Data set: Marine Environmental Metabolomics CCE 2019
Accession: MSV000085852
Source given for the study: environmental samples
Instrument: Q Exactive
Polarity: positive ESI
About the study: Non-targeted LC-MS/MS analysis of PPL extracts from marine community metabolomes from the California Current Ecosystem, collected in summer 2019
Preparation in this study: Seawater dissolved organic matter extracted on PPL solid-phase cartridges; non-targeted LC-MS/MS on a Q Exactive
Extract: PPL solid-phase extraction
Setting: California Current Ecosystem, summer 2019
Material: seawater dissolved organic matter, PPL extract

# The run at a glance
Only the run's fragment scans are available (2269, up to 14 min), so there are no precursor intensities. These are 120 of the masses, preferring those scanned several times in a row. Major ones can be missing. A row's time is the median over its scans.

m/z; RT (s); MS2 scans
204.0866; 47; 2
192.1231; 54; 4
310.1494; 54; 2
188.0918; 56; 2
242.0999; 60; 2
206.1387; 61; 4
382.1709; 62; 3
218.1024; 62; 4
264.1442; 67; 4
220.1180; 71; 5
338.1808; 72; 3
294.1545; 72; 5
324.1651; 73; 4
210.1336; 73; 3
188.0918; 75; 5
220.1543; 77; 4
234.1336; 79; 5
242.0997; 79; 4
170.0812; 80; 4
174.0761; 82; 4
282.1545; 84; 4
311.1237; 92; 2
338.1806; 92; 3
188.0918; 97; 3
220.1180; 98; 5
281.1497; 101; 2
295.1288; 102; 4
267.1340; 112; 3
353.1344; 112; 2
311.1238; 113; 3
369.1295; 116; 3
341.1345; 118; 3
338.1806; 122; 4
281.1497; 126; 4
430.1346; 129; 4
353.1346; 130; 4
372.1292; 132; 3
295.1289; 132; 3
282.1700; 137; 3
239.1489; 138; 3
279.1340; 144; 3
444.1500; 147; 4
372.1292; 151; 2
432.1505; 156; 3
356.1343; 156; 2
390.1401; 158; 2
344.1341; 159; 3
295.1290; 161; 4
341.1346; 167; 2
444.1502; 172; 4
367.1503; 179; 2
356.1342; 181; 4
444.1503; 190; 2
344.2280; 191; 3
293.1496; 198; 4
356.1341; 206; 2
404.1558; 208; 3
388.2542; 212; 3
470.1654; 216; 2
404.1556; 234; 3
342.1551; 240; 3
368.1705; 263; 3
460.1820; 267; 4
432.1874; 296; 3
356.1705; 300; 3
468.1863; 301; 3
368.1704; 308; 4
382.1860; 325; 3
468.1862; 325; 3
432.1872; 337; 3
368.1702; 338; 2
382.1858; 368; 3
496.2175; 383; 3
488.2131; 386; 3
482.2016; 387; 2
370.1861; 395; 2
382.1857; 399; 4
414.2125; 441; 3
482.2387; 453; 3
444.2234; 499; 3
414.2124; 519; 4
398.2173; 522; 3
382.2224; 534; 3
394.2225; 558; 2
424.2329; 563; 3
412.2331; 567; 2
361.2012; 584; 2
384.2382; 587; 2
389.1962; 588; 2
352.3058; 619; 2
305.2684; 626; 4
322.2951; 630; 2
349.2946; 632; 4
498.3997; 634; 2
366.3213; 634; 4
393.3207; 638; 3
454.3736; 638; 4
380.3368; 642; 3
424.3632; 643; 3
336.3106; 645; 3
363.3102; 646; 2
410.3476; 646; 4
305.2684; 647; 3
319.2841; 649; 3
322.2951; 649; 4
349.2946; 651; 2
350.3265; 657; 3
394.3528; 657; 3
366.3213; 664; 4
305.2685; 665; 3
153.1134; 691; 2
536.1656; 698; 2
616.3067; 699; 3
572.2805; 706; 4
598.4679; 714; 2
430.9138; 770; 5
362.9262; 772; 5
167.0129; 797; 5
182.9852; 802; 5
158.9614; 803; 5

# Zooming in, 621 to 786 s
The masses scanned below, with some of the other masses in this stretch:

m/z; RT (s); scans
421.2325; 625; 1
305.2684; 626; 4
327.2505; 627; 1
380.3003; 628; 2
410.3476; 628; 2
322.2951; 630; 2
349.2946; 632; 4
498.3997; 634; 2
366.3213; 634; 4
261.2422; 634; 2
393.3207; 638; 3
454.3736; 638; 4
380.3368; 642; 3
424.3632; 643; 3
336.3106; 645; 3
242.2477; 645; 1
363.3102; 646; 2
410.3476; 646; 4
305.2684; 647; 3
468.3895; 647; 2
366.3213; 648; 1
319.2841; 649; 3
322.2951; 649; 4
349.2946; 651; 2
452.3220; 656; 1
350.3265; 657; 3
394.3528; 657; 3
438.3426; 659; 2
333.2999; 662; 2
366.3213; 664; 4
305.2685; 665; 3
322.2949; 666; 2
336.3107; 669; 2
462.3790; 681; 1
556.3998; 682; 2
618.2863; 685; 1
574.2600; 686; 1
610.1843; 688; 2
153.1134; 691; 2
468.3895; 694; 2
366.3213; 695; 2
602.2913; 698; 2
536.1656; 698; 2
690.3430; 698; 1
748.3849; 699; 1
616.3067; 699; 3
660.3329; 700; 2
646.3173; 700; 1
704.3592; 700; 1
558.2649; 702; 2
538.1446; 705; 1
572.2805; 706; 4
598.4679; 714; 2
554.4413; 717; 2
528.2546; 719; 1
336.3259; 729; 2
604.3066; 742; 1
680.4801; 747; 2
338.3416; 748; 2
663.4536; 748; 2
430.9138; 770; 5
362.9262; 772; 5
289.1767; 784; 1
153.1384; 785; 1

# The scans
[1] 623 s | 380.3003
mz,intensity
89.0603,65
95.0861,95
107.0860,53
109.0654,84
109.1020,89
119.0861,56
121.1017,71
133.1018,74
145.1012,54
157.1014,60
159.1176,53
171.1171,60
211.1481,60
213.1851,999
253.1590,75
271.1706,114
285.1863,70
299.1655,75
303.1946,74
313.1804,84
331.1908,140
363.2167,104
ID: The ion is C19H42NO6+. This scan alone may not settle the call. Much of the strong signal is not assigned to this ion.

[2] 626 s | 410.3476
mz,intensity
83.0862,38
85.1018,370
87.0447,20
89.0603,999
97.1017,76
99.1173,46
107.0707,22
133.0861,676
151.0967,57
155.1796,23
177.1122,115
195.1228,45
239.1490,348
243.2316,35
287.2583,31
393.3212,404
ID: Tentatively 2-[2-[2-[2-(2-undecoxyethoxy)ethoxy]ethoxy]ethoxy]ethanol, CCCCCCCCCCCOCCOCCOCCOCCOCCO or a related isomer (C21H44O6, [M+NH4]+). Confidence 0.66.
Peaks:
  m/z 85.1018 C6H13+
  m/z 97.1017 C7H13+
  m/z 99.1173 C7H15+
  m/z 151.0967 C6H15O4+
  m/z 195.1228 C8H19O5+
  m/z 239.1490 C10H23O6+
  m/z 393.3212 C21H45O6+ (NH3 lost)

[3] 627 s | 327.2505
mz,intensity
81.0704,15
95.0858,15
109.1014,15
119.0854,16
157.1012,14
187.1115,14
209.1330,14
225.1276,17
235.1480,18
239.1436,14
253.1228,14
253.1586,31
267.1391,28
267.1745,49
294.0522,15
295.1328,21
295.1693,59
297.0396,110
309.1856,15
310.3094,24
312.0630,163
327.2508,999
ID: The ion is C17H36NaO4+. This ion alone may not settle the call.

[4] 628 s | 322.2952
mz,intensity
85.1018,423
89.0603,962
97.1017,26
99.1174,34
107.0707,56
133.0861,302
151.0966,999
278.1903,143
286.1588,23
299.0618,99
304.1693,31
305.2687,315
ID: Tentatively 2-[2-(2-undecoxyethoxy)ethoxy]ethanol, CCCCCCCCCCCOCCOCCOCCO or a related isomer (C17H36O4, [M+NH4]+). Confidence 0.69. Class: Organooxygen compounds.
Peaks:
  m/z 85.1018 C6H13+
  m/z 107.0707 C4H11O3+
  m/z 151.0966 C6H15O4+
  m/z 305.2687 C17H37O4+ (NH3 lost)

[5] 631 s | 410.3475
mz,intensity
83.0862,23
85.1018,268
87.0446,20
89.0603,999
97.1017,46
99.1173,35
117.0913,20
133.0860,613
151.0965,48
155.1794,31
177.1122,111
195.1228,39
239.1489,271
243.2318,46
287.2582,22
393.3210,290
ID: Tentatively 2-[2-[2-[2-(2-undecoxyethoxy)ethoxy]ethoxy]ethoxy]ethanol, CCCCCCCCCCCOCCOCCOCCOCCOCCO or a related isomer (C21H44O6, [M+NH4]+). Confidence 0.66. Class: Organooxygen compounds.
Peaks:
  m/z 85.1018 C6H13+
  m/z 97.1017 C7H13+
  m/z 151.0965 C6H15O4+
  m/z 239.1489 C10H23O6+
  m/z 393.3210 C21H45O6+ (NH3 lost)

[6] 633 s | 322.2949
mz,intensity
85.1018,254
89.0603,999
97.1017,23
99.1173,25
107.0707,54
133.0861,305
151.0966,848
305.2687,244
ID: Tentatively 2-[2-(2-undecoxyethoxy)ethoxy]ethanol, CCCCCCCCCCCOCCOCCOCCO or a related isomer (C17H36O4, [M+NH4]+). Confidence 0.69.
Peaks:
  m/z 85.1018 C6H13+
  m/z 107.0707 C4H11O3+
  m/z 151.0966 C6H15O4+
  m/z 305.2687 C17H37O4+ (NH3 lost)

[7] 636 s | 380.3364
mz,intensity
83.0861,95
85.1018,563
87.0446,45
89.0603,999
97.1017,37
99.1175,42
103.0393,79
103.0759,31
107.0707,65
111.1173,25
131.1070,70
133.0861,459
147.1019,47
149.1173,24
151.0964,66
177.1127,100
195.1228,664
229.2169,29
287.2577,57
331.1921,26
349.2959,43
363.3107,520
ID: [M+NH4]+ of C20H42O5; probably 3,6,9,12-Tetraoxatetracosan-1-ol, CCCCCCCCCCCCOCCOCCOCCOCCO or a near isomer. Confidence 0.89.
Peaks:
  m/z 83.0861 C6H11+
  m/z 85.1018 C6H13+
  m/z 87.0446 C4H7O2+
  m/z 99.1175 C7H15+
  m/z 103.0393 C4H7O3+
  m/z 107.0707 C4H11O3+
  m/z 131.1070 C7H15O2+
  m/z 147.1019 C7H15O3+
  m/z 151.0964 C6H15O4+
  m/z 195.1228 C8H19O5+
  m/z 349.2959 C19H41O5+ (CH5N lost)
  m/z 363.3107 C20H43O5+ (NH3 lost)
Chance of each structure for C20H42O5 [M+NH4]+:
  0.32 3,6,9,12-Tetraoxatetracosan-1-ol, CCCCCCCCCCCCOCCOCCOCCOCCO
  0.07 CCCCCCCCCCOCCOCCOCC(C)OCC(C)O (in silico)
  0.61 other

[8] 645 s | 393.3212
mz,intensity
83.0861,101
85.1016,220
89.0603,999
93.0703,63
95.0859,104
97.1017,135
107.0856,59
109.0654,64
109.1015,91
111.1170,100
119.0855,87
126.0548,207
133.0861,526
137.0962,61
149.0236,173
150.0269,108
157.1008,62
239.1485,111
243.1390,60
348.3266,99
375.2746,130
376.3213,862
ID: The ion is C21H45O6+. This ion alone may not settle the call. Confidence 0.95.
Peaks:
  m/z 83.0861 C6H11+
  m/z 85.1016 C6H13+
  m/z 93.0703 C7H9+
  m/z 95.0859 C7H11+
  m/z 97.1017 C7H13+
  m/z 107.0856 C8H11+
  m/z 109.0654 C7H9O+
  m/z 109.1015 C8H13+
  m/z 111.1170 C8H15+
  m/z 119.0855 C9H11+
  m/z 137.0962 C9H13O+
  m/z 157.1008 C12H13+

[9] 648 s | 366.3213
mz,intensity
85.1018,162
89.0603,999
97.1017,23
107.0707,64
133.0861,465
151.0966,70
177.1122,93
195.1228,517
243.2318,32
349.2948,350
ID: Ion C19H44NO5+, likely [M+NH4]+ of C19H40O5; structure open. Confidence 0.99.
Peaks:
  m/z 85.1018 C6H13+
  m/z 107.0707 C4H11O3+
  m/z 151.0966 C6H15O4+
  m/z 195.1228 C8H19O5+
  m/z 349.2948 C19H41O5+ (NH3 lost)
Chance of each structure for C19H40O5 [M+NH4]+:
  0.49 2-[2-[2-(2-undecoxyethoxy)ethoxy]ethoxy]ethanol, CCCCCCCCCCCOCCOCCOCCOCCO
  0.51 other

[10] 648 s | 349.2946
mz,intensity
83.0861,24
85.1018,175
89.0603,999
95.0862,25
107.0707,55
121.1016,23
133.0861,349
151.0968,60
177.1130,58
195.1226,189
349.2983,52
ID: Appears at about the same time as scan 9, and the two masses fit one molecule, C19H40O5, as [M+NH4]+ there and [M+H]+ here. The ion is then C19H41O5+.
Peaks:
  m/z 85.1018 C6H13+
  m/z 107.0707 C4H11O3+
  m/z 151.0968 C6H15O4+
  m/z 195.1226 C8H19O5+
  m/z 349.2983 precursor
Chance of each structure for C19H40O5 [M+H]+:
  0.43 2-[2-[2-(2-undecoxyethoxy)ethoxy]ethoxy]ethanol, CCCCCCCCCCCOCCOCCOCCOCCO
  0.06 2-[2-[2-[2-(3-methyldecoxy)ethoxy]ethoxy]ethoxy]ethanol, CCCCCCCC(C)CCOCCOCCOCCOCCO
  0.05 2-[2-[2-[2-(2-methyldecoxy)ethoxy]ethoxy]ethoxy]ethanol, CCCCCCCCC(C)COCCOCCOCCOCCO
  0.04 2-[2-[2-[2-(9-methyldecoxy)ethoxy]ethoxy]ethoxy]ethanol, CC(C)CCCCCCCCOCCOCCOCCOCCO
  0.03 2-[2-[2-[2-(4-methyldecoxy)ethoxy]ethoxy]ethoxy]ethanol, CCCCCCC(C)CCCOCCOCCOCCOCCO
  0.39 other

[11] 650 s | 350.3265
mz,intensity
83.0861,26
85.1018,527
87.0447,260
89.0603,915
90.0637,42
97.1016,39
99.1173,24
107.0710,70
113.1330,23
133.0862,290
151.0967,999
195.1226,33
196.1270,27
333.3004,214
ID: Ion C19H44NO4+, likely [M+NH4]+ of C19H40O4; structure open. Confidence 0.93.
Peaks:
  m/z 85.1018 C6H13+
  m/z 87.0447 C4H7O2+
  m/z 107.0710 C4H11O3+
  m/z 151.0967 C6H15O4+
  m/z 333.3004 C19H41O4+ (NH3 lost)
Chance of each structure for C19H40O4 [M+NH4]+:
  0.46 2-[2-(2-tridecoxyethoxy)ethoxy]ethanol, CCCCCCCCCCCCCOCCOCCOCCO
  0.05 2-[2-[2-(11-methyldodecoxy)ethoxy]ethoxy]ethanol, CC(C)CCCCCCCCCCOCCOCCOCCO
  0.03 CCCCCCCCCCCCOCCCOCCOCCO (in silico)
  0.46 other

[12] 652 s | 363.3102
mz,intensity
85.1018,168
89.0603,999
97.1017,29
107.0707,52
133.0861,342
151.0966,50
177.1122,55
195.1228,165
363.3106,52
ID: This mass peaks at the same time as that of scan 7, and the two masses fit one molecule, C20H42O5, as [M+NH4]+ there and [M+H]+ here. So this ion is probably C20H43O5+.
Peaks:
  m/z 85.1018 C6H13+
  m/z 107.0707 C4H11O3+
  m/z 151.0966 C6H15O4+
  m/z 195.1228 C8H19O5+
  m/z 363.3106 precursor

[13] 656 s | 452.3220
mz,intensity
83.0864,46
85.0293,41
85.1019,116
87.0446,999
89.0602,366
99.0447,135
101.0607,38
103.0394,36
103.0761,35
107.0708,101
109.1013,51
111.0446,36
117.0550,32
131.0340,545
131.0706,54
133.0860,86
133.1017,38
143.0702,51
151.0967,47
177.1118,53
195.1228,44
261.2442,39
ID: Best ion formula, uncertain: C22H46NO8+. Confidence 0.83.
Peaks:
  m/z 83.0864 C6H11+
  m/z 85.0293 C4H5O2+
  m/z 85.1019 C6H13+
  m/z 87.0446 C4H7O2+
  m/z 89.0602 C4H9O2+
  m/z 99.0447 C5H7O2+
  m/z 107.0708 C4H11O3+
  m/z 109.1013 C8H13+
  m/z 131.0340 C5H7O4+
  m/z 131.0706 C6H11O3+
  m/z 133.0860 C6H13O3+
  m/z 143.0702 C7H11O3+
  m/z 151.0967 C6H15O4+
  m/z 195.1228 C8H19O5+

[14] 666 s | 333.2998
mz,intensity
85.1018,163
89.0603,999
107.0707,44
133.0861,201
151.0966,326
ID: This mass peaks at the same time as that of scan 11, and together they fit one molecule, C19H40O4, as [M+NH4]+ there and [M+H]+ here. Tentatively 2-[2-(2-tridecoxyethoxy)ethoxy]ethanol, CCCCCCCCCCCCCOCCOCCOCCO or a related isomer (C19H40O4, [M+H]+). Confidence 0.62. Class: Organooxygen compounds.
Peaks:
  m/z 85.1018 C6H13+
  m/z 107.0707 C4H11O3+
  m/z 151.0966 C6H15O4+

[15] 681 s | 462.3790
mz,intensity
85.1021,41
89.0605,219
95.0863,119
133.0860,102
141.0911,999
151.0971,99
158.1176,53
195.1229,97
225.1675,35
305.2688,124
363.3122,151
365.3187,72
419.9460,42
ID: Level 4: C25H52NO6+.
Peaks:
  m/z 85.1021 C6H13+
  m/z 95.0863 C7H11+
  m/z 141.0911 C8H13O2+
  m/z 151.0971 C6H15O4+
  m/z 158.1176 C8H16NO2+
  m/z 195.1229 C8H19O5+
  m/z 305.2688 C17H37O4+
  m/z 363.3122 C20H43O5+ (C5H9NO lost)

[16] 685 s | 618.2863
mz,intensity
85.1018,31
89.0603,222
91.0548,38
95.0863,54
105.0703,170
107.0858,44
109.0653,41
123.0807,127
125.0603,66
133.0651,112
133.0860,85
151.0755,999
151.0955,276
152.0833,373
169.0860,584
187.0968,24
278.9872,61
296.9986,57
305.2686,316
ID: By mass alone: 133.0860 C6H13O3+, 125.0603 C7H9O2+, 123.0807 C8H11O+, 105.0703 C8H9+, 95.0863 C7H11+, 89.0603 C4H9O2+. Commonly read as 89.0603 (polyethylene glycol unit), though other structures fit.

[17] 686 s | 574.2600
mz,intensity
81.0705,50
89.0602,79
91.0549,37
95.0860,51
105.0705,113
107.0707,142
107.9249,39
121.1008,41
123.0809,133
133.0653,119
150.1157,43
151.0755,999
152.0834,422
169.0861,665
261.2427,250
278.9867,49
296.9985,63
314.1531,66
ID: Ranked ion formulas (unconfirmed): C25H40N3O12+ 0.30. By mass alone: 123.0809 C8H11O+, 107.0707 C4H11O3+, 105.0705 C8H9+, 95.0860 C7H11+, 89.0602 C4H9O2+.

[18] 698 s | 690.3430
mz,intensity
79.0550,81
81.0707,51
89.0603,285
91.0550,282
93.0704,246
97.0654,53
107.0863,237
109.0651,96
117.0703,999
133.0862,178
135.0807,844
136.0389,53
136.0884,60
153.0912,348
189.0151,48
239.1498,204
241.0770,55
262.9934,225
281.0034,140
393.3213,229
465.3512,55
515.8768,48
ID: By mass alone: 135.0807 C9H11O+, 133.0862 C6H13O3+, 117.0703 C9H9+, 109.0651 C7H9O+, 107.0863 C8H11+, 97.0654 C6H9O+, 93.0704 C7H9+, 91.0550 C7H7+, 89.0603 C4H9O2+, 81.0707 C6H9+, 79.0550 C6H7+. Commonly read as 133.0862 (polyethylene glycol unit), 91.0550 (benzyl or tropylium), 89.0603 (polyethylene glycol unit), though other structures fit.

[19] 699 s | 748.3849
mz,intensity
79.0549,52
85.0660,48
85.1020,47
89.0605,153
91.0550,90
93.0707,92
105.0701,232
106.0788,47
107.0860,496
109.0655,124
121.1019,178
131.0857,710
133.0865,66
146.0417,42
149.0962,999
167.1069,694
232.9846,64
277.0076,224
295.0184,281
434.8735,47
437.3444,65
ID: By mass alone: 133.0865 C6H13O3+, 131.0857 C10H11+, 121.1019 C9H13+, 109.0655 C7H9O+, 107.0860 C8H11+, 105.0701 C8H9+, 93.0707 C7H9+, 91.0550 C7H7+, 89.0605 C4H9O2+, 79.0549 C6H7+. Commonly read as 89.0605 (polyethylene glycol unit), though other structures fit.

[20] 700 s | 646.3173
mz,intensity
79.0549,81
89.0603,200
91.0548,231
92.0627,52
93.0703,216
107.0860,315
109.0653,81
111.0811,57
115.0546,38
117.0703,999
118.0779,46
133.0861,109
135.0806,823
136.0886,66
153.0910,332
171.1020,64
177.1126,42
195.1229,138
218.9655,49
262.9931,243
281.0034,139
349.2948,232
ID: By mass alone: 171.1020 C9H15O3+, 135.0806 C9H11O+, 133.0861 C6H13O3+, 117.0703 C9H9+, 111.0811 C7H11O+, 109.0653 C7H9O+, 107.0860 C8H11+, 93.0703 C7H9+, 91.0548 C7H7+, 89.0603 C4H9O2+, 79.0549 C6H7+. Commonly read as 91.0548 (benzyl or tropylium), 89.0603 (polyethylene glycol unit), though other structures fit.

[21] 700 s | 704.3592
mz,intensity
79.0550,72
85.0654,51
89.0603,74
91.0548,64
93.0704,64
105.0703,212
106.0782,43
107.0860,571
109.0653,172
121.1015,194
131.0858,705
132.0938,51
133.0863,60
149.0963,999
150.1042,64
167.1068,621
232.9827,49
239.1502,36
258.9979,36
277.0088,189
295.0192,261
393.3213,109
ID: By mass alone: 149.0963 C10H13O+, 133.0863 C6H13O3+, 131.0858 C10H11+, 121.1015 C9H13+, 109.0653 C7H9O+, 107.0860 C8H11+, 105.0703 C8H9+, 93.0704 C7H9+, 91.0548 C7H7+, 89.0603 C4H9O2+, 85.0654 C5H9O+, 79.0550 C6H7+.

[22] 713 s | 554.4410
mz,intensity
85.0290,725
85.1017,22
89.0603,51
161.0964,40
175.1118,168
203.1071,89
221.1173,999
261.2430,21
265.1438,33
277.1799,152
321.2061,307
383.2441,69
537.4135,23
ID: Ion C32H60NO6+, likely [M+NH4]+ of C32H56O6; structure open. Confidence 0.75.
Peaks:
  m/z 85.0290 C4H5O2+
  m/z 175.1118 C12H15O+
  m/z 203.1071 C13H15O2+
  m/z 221.1173 C13H17O3+
  m/z 277.1799 C17H25O3+
  m/z 383.2441 C21H35O6+

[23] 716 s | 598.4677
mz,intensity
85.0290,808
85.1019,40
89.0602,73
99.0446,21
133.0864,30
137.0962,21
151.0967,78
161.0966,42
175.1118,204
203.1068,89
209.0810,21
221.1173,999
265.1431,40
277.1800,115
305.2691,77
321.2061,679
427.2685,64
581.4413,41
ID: Ion C34H64NO7+, likely [M+NH4]+ of C34H60O7; structure open. Confidence 0.75.
Peaks:
  m/z 85.0290 C4H5O2+
  m/z 151.0967 C6H15O4+
  m/z 161.0966 C11H13O+
  m/z 175.1118 C12H15O+
  m/z 203.1068 C13H15O2+
  m/z 221.1173 C13H17O3+
  m/z 277.1800 C17H25O3+
  m/z 305.2691 C17H37O4+
  m/z 321.2061 C19H29O4+
  m/z 581.4413 C34H61O7+ (NH3 lost)

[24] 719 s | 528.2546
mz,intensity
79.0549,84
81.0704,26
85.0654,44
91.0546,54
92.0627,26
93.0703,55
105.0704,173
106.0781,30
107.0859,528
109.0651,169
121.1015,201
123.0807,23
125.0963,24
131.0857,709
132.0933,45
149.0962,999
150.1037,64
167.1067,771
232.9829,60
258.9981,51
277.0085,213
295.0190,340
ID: Ranked ion formulas (unconfirmed): C24H38N3O10+ 0.21. By mass alone: 131.0857 C10H11+, 121.1015 C9H13+, 109.0651 C7H9O+, 107.0859 C8H11+, 105.0704 C8H9+, 93.0703 C7H9+, 91.0546 C7H7+, 79.0549 C6H7+.

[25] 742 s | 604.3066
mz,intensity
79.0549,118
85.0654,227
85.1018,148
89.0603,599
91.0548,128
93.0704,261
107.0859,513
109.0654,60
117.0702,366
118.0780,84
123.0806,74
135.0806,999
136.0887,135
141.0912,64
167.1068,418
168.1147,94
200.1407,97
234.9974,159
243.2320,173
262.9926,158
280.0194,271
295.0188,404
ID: Ranked ion formulas (unconfirmed): C27H46N3O12+ 0.14. By mass alone: 141.0912 C8H13O2+, 135.0806 C9H11O+, 123.0806 C8H11O+, 117.0702 C9H9+, 109.0654 C7H9O+, 107.0859 C8H11+, 93.0704 C7H9+, 91.0548 C7H7+, 89.0603 C4H9O2+, 85.1018 C6H13+, 85.0654 C5H9O+, 79.0549 C6H7+. Commonly read as 89.0603 (polyethylene glycol unit), though other structures fit.

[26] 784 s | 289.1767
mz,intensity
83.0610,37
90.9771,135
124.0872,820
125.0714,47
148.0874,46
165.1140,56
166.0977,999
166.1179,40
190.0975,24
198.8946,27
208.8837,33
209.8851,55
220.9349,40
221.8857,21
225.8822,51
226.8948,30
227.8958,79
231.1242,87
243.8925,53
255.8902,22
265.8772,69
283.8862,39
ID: Ranked ion formulas (unconfirmed): C14H21N6O+ 0.18. By mass alone: 166.0977 C8H12N3O+, 165.1140 C8H13N4+, 124.0872 C6H10N3+.

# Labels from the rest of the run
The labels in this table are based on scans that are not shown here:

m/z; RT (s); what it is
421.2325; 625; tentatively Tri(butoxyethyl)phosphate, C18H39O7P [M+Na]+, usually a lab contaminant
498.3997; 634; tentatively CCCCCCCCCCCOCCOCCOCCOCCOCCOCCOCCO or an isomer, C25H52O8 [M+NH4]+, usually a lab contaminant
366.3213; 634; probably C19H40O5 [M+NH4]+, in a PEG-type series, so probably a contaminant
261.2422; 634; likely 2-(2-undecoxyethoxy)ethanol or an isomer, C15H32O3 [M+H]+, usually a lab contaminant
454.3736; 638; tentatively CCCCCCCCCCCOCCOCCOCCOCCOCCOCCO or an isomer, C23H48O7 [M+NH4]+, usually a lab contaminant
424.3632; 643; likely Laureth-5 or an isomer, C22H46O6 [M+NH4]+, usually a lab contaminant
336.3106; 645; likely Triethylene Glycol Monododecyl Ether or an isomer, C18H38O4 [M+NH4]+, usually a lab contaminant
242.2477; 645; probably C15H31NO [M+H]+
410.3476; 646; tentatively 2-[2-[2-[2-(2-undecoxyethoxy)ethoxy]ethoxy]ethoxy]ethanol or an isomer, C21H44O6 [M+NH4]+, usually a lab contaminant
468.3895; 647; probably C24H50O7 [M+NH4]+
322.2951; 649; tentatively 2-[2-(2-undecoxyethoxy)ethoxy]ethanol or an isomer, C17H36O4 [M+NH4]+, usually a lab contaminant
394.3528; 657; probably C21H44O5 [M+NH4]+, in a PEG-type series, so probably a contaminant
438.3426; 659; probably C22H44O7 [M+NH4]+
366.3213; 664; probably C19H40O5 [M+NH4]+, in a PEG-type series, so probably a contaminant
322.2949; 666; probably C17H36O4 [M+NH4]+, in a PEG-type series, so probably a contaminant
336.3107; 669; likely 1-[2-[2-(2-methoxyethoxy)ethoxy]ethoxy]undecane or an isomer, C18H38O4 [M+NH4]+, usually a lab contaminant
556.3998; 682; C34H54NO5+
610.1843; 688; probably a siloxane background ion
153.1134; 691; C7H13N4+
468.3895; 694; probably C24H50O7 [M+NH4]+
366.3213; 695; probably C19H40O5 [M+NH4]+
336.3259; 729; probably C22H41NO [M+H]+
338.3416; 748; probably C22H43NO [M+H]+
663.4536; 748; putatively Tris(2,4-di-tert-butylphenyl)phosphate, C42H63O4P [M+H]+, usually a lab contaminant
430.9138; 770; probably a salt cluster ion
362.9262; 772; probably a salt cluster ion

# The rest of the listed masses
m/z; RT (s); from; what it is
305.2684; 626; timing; probably [M+H]+ of the molecule that gives 322.2951 (tentatively 2-[2-(2-undecoxyethoxy)ethoxy]ethanol or an isomer), usually a lab contaminant
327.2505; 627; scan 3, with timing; probably [M+Na]+ of the molecule that gives 322.2951 (tentatively 2-[2-(2-undecoxyethoxy)ethoxy]ethanol or an isomer), usually a lab contaminant
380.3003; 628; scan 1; probably C19H42NO6+ (the spectrum may be mixed)
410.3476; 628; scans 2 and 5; tentatively 2-[2-[2-[2-(2-undecoxyethoxy)ethoxy]ethoxy]ethoxy]ethanol or an isomer, C21H44O6 [M+NH4]+, usually a lab contaminant
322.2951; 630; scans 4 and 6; tentatively 2-[2-(2-undecoxyethoxy)ethoxy]ethanol or an isomer, C17H36O4 [M+NH4]+, usually a lab contaminant
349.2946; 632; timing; probably [M+H]+ of the molecule that gives 366.3213 (C19H40O5), in a PEG-type series, so probably a contaminant
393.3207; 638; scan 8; probably C21H45O6+, in a PEG-type series, so probably a contaminant
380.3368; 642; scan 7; likely 3,6,9,12-Tetraoxatetracosan-1-ol or an isomer, C20H42O5 [M+NH4]+, usually a lab contaminant
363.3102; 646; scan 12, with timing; probably [M+H]+ of the molecule that gives 380.3368 (likely 3,6,9,12-Tetraoxatetracosan-1-ol or an isomer), usually a lab contaminant
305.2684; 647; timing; probably [M+H]+ of the molecule that gives 322.2951 (tentatively 2-[2-(2-undecoxyethoxy)ethoxy]ethanol or an isomer), usually a lab contaminant
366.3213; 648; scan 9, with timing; probably [M+NH4]+ of the molecule that gives 349.2946 (C19H40O5), in a PEG-type series, so probably a contaminant
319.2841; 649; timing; probably [M+H]+ of the molecule that gives 336.3106 (likely Triethylene Glycol Monododecyl Ether or an isomer), usually a lab contaminant
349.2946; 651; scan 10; probably C19H40O5 [M+H]+, in a PEG-type series, so probably a contaminant
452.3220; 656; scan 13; tentatively C22H46NO8+
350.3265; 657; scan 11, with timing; probably [M+NH4]+ of the molecule that gives 333.2999 (tentatively 2-[2-(2-tridecoxyethoxy)ethoxy]ethanol or an isomer), usually a lab contaminant
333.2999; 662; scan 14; tentatively 2-[2-(2-tridecoxyethoxy)ethoxy]ethanol or an isomer, C19H40O4 [M+H]+, usually a lab contaminant
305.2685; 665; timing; probably [M+H]+ of the molecule that gives 322.2949 (C17H36O4), in a PEG-type series, so probably a contaminant
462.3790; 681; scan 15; C25H52NO6+
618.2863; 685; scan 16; unassigned
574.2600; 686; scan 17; unassigned
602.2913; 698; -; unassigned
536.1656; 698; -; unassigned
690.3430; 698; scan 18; unassigned
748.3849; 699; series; probably a PEG-type polymer or detergent, in a series 44.026 Da apart in neutral mass
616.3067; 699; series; probably a PEG-type polymer or detergent, in a series 44.026 Da apart in neutral mass
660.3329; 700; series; probably a PEG-type polymer or detergent, in a series 44.026 Da apart in neutral mass
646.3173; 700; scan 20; unassigned
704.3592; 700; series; probably a PEG-type polymer or detergent, in a series 44.026 Da apart in neutral mass
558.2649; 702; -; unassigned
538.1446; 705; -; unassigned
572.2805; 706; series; probably a PEG-type polymer or detergent, in a series 44.026 Da apart in neutral mass
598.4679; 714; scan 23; probably C34H60O7 [M+NH4]+
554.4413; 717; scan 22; probably C32H56O6 [M+NH4]+
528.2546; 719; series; probably a PEG-type polymer or detergent, in a series 44.026 Da apart in neutral mass
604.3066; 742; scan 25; unassigned
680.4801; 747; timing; probably [M+NH4]+ of the molecule that gives 663.4536 (putatively Tris(2,4-di-tert-butylphenyl)phosphate), usually a lab contaminant
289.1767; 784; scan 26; unassigned
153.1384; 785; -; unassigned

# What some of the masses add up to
- At 630 s, 3 masses probably come from one molecule, tentatively 2-[2-(2-undecoxyethoxy)ethoxy]ethanol or an isomer (C17H36O4), usually a lab contaminant: 322.2951 [M+NH4]+, 305.2684 [M+H]+ and 327.2505 [M+Na]+.
- At 634 s, 2 masses probably come from one molecule, C19H40O5, in a PEG-type series, so probably a contaminant: 366.3213 [M+NH4]+ and 349.2946 [M+H]+.
- At 642 s, 2 masses probably come from one molecule, likely 3,6,9,12-Tetraoxatetracosan-1-ol or an isomer (C20H42O5), usually a lab contaminant: 380.3368 [M+NH4]+ and 363.3102 [M+H]+.
- At 645 s, 2 masses probably come from one molecule, likely Triethylene Glycol Monododecyl Ether or an isomer (C18H38O4), usually a lab contaminant: 336.3106 [M+NH4]+ and 319.2841 [M+H]+.
- At 649 s, 2 masses probably come from one molecule, tentatively 2-[2-(2-undecoxyethoxy)ethoxy]ethanol or an isomer (C17H36O4), usually a lab contaminant: 322.2951 [M+NH4]+ and 305.2684 [M+H]+.
- At 651 s, 2 masses probably come from one molecule, C19H40O5, in a PEG-type series, so probably a contaminant: 349.2946 [M+H]+ and 366.3213 [M+NH4]+.
- At 662 s, 2 masses probably come from one molecule, tentatively 2-[2-(2-tridecoxyethoxy)ethoxy]ethanol or an isomer (C19H40O4), usually a lab contaminant: 333.2999 [M+H]+ and 350.3265 [M+NH4]+.
- At 666 s, 2 masses probably come from one molecule, C17H36O4, in a PEG-type series, so probably a contaminant: 322.2949 [M+NH4]+ and 305.2685 [M+H]+.
- At 748 s, 2 masses probably come from one molecule, putatively Tris(2,4-di-tert-butylphenyl)phosphate (C42H63O4P), usually a lab contaminant: 663.4536 [M+H]+ and 680.4801 [M+NH4]+.